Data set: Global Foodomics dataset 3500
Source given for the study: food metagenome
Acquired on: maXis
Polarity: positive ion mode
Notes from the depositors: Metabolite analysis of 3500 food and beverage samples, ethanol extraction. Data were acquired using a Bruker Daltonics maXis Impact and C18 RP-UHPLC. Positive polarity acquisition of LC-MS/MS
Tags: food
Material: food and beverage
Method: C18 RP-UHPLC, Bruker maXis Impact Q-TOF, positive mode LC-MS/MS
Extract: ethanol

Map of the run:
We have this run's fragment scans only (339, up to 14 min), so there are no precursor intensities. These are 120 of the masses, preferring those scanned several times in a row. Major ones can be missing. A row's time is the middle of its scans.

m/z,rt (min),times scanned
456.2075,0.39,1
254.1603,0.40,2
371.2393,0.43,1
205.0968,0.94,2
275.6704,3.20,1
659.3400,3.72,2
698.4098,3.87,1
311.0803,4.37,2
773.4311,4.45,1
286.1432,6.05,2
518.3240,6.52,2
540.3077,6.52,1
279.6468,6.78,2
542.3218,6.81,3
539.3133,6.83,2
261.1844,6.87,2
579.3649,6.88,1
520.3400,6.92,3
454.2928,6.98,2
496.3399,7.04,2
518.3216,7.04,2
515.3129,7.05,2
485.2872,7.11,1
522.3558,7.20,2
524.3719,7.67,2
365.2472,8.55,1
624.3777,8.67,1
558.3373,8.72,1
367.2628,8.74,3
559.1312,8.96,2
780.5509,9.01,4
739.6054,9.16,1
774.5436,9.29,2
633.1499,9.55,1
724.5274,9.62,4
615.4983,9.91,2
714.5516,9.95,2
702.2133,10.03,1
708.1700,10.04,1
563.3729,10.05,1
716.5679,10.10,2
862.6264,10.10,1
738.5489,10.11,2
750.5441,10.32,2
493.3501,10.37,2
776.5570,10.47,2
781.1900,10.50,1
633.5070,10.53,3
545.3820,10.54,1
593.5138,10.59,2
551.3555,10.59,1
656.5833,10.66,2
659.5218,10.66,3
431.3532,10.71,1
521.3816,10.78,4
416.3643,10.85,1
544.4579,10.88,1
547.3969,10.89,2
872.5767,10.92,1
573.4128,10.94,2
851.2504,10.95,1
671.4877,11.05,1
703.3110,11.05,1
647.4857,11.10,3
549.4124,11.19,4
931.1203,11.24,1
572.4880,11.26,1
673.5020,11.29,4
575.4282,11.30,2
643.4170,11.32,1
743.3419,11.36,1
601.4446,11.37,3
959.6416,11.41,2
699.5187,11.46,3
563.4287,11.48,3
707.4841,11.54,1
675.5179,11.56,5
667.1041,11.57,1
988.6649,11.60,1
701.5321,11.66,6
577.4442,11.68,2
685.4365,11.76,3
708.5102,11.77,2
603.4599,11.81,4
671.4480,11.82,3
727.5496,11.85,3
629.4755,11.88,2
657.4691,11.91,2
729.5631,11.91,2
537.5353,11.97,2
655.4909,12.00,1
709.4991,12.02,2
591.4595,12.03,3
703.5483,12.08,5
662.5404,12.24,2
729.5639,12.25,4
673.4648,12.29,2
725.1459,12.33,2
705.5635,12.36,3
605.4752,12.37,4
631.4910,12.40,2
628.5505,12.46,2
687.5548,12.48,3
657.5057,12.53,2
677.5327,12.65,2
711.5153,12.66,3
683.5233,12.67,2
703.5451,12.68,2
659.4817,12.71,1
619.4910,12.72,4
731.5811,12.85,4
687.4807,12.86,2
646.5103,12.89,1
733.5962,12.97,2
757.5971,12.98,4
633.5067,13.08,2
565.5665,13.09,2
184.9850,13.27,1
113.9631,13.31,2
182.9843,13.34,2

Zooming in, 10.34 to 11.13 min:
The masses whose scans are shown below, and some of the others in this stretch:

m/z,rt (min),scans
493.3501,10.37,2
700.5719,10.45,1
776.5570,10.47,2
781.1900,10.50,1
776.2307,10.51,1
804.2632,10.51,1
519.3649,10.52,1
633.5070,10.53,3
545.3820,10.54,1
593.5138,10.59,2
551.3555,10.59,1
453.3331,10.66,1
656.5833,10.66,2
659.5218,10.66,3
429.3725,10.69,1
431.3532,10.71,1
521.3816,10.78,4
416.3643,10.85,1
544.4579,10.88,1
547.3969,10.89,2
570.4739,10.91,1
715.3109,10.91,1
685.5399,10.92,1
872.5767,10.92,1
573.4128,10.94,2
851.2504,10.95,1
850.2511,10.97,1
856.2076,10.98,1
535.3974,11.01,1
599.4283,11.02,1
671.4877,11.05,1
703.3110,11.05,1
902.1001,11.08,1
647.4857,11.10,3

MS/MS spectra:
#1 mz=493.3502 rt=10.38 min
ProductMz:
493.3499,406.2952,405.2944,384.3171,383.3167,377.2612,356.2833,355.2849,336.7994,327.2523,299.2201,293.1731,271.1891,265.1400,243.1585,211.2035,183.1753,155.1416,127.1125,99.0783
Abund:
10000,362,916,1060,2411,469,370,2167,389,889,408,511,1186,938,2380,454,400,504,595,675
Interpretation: Best ion formula, uncertain: C27H50NaO6+. This scan alone may not settle the call.

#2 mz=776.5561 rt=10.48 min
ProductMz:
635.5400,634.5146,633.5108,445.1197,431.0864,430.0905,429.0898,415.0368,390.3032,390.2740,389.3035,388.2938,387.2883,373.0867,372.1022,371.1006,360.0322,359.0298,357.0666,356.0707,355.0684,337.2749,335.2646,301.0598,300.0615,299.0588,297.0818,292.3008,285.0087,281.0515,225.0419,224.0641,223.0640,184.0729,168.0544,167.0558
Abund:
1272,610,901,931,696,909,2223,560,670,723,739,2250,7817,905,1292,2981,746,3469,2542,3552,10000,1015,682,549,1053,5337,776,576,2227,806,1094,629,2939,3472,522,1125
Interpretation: Fragments with one fitting formula: 167.0558 C6H7N4O2+. No formula scored well. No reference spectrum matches.

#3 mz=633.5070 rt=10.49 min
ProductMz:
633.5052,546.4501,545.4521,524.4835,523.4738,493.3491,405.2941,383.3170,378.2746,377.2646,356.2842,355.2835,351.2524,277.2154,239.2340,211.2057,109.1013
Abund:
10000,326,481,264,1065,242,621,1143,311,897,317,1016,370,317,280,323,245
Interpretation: The ion is C37H70NaO6+.

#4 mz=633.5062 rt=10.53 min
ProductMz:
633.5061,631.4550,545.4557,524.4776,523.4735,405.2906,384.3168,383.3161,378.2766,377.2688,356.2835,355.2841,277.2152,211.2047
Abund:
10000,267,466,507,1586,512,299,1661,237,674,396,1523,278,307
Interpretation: The ion is C37H70NaO6+.

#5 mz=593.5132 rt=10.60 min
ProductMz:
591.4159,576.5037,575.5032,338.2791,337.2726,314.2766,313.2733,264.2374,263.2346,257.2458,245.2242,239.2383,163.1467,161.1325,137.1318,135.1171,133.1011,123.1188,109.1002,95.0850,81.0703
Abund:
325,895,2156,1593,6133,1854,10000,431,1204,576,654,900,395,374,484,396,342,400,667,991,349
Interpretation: Best ion formula, uncertain: C37H69O5+.
Peak formulas, by exact mass:
- 95.0850 C7H11+
- 109.1002 C8H13+
- 137.1318 C10H17+
- 257.2458 C16H33O2+
- 313.2733 C19H37O3+
- 337.2726 C21H37O3+
- 575.5032 C37H67O4+ (H2O lost)

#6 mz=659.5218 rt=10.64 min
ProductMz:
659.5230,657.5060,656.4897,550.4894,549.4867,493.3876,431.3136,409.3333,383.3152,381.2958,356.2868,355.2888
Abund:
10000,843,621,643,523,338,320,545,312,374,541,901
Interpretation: The ion is C39H72NaO6+. This scan alone may not settle the call.

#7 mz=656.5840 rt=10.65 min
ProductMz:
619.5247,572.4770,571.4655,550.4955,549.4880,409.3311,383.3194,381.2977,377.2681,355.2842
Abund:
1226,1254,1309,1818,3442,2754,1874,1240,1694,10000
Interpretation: Ion C39H78NO6+, likely [M+NH4]+ of C39H74O6; structure open.

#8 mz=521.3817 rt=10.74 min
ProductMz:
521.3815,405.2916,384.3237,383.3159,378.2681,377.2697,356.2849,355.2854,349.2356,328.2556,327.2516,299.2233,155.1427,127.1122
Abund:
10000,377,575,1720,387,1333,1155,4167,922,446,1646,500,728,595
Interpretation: Best ion formula, uncertain: C29H54NaO6+. This scan alone may not settle the call.

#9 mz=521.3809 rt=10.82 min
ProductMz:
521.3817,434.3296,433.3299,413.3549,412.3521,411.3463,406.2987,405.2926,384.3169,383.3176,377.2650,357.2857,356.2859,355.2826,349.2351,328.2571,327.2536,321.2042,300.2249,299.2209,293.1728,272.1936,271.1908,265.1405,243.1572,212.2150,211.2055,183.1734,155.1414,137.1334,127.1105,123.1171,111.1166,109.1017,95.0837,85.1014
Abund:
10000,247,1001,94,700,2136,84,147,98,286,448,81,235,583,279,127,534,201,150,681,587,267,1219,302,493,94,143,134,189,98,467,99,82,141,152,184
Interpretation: Ion C29H54NaO6+, likely [M+Na]+ of C29H54O6; structure open. (p = 0.98). Class: Glycerolipids.
Peak formulas, by exact mass:
- 85.1014 C6H13+
- 109.1017 C8H13+
- 123.1171 C9H15+
- 127.1105 C8H15O+
- 183.1734 C12H23O+
- 211.2055 C14H27O+
- 265.1405 C13H22NaO4+
- 299.2209 C17H31O4+
- 349.2351 C19H34NaO4+
- 355.2826 C21H39O4+
- 377.2650 C21H38NaO4+
- 411.3463 C25H47O4+
- 433.3299 C27H45O4+
- 521.3817 C29H54NaO6+ precursor

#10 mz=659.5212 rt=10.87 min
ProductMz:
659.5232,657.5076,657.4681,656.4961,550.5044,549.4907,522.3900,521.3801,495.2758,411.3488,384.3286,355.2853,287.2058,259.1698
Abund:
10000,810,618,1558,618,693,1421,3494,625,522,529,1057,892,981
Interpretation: Best ion formula, uncertain: C39H72NaO6+. This scan alone may not settle the call.

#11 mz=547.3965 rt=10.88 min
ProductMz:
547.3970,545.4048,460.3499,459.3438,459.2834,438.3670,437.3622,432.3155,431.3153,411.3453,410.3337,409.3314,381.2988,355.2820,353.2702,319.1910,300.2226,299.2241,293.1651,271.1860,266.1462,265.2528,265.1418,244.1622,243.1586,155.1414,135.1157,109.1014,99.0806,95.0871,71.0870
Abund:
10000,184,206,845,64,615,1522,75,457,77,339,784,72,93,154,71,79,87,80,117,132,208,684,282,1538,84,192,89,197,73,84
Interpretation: Best ion formula, uncertain: C31H56NaO6+.
Peak formulas, by exact mass:
- 99.0806 C6H11O+
- 109.1014 C8H13+
- 135.1157 C10H15+
- 243.1586 C13H23O4+
- 265.1418 C15H21O4+
- 265.2528 C18H33O+
- 271.1860 C13H28NaO4+
- 381.2988 C23H41O4+
- 409.3314 C25H45O4+
- 411.3453 C25H47O4+
- 437.3622 C27H49O4+
- 547.3970 C31H56NaO6+ precursor

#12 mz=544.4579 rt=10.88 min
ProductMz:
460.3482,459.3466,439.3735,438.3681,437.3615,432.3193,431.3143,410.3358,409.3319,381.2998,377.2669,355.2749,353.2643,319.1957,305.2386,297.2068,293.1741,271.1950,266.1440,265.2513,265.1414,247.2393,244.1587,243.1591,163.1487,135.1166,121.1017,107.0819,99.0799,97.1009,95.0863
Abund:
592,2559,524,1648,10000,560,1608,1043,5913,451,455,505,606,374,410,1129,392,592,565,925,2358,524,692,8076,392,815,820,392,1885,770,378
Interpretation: Best ion formula, uncertain: C31H62NO6+. Some main peaks are unassigned, so the spectrum may be mixed.

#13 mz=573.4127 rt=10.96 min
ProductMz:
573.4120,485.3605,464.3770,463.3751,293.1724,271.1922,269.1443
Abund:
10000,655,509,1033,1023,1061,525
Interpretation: The ion is C33H58NaO6+. (p = 0.96). Class: Glycerolipids. This scan alone may not settle the call.
Peak formulas, by exact mass:
- 293.1724 C15H26NaO4+
- 573.4120 C33H58NaO6+ precursor

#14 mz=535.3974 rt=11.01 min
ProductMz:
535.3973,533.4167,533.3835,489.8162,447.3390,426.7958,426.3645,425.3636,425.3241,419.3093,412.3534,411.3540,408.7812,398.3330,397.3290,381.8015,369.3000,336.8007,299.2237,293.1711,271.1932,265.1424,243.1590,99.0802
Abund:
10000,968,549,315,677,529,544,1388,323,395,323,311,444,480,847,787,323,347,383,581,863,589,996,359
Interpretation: The ion is C30H56NaO6+. This scan alone may not settle the call.

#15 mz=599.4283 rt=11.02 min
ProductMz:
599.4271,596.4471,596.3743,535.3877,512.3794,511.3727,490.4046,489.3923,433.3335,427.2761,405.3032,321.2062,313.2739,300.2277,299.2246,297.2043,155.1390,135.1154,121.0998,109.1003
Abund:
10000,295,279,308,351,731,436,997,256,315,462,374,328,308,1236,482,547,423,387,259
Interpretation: The ion is C35H60NaO6+. This scan alone may not settle the call.

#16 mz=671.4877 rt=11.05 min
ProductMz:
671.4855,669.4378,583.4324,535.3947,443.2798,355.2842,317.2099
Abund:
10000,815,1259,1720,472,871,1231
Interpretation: Best ion formula, uncertain: C39H68NaO7+. This scan alone may not settle the call. (p = 0.65).
Peak formulas, by exact mass:
- 317.2099 C20H29O3+
- 355.2842 C21H39O4+
- 535.3947 C30H56NaO6+
- 671.4855 C39H68NaO7+ precursor
Chance of each structure for C39H68O7 [M+Na]+:
- Uvaricin, CCCCCCCCCCC(OC(C)=O)C1CCC(C2CCC(C(O)CCCCCCCCCCCCC3=CC(C)OC3=O)O2)O1: 0.15
- CCCCCCCCCCCCC(OC(C)=O)C1CCC(C(CCCCCCCCCCCCC2=CC(C)OC2=O)OC(C)=O)O1: 0.04
- other: 0.81

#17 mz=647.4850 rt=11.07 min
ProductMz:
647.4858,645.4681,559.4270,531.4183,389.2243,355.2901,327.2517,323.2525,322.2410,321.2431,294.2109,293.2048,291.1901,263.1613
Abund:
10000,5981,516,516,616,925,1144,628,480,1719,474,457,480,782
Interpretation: Best ion formula, uncertain: C37H68NaO7+. This scan alone may not settle the call.

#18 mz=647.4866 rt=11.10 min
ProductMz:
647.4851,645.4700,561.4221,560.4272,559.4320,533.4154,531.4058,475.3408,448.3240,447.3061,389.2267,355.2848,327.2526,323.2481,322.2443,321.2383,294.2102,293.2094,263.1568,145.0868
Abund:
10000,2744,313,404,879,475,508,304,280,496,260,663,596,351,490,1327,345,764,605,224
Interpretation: Best ion formula, uncertain: C37H68NaO7+.

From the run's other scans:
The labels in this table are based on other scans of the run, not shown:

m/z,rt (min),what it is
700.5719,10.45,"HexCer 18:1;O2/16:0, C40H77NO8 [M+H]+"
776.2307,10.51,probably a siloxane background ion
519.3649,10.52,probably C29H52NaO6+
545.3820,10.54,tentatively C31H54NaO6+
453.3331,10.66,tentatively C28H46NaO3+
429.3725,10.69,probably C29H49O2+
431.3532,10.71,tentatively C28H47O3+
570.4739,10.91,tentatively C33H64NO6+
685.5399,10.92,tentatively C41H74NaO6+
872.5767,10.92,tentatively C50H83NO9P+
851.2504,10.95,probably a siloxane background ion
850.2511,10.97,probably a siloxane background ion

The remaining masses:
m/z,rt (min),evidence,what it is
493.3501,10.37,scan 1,tentatively C27H50NaO6+
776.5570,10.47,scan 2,no label
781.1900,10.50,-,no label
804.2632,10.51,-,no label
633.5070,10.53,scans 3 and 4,probably C37H70NaO6+
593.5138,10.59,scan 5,tentatively C37H69O5+
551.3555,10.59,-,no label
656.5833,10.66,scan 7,probably C39H74O6 [M+NH4]+
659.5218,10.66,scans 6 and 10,probably C39H72NaO6+
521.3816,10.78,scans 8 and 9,probably C29H54O6 [M+Na]+
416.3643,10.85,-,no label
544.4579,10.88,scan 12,tentatively C31H62NO6+ (the spectrum may be mixed)
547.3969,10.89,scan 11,tentatively C31H56NaO6+
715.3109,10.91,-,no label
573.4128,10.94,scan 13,probably C33H58NaO6+
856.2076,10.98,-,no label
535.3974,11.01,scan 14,probably C30H56NaO6+
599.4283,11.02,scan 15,probably C35H60NaO6+
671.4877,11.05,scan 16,tentatively C39H68NaO7+
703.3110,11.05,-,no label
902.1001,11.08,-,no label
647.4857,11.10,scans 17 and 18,tentatively C37H68NaO7+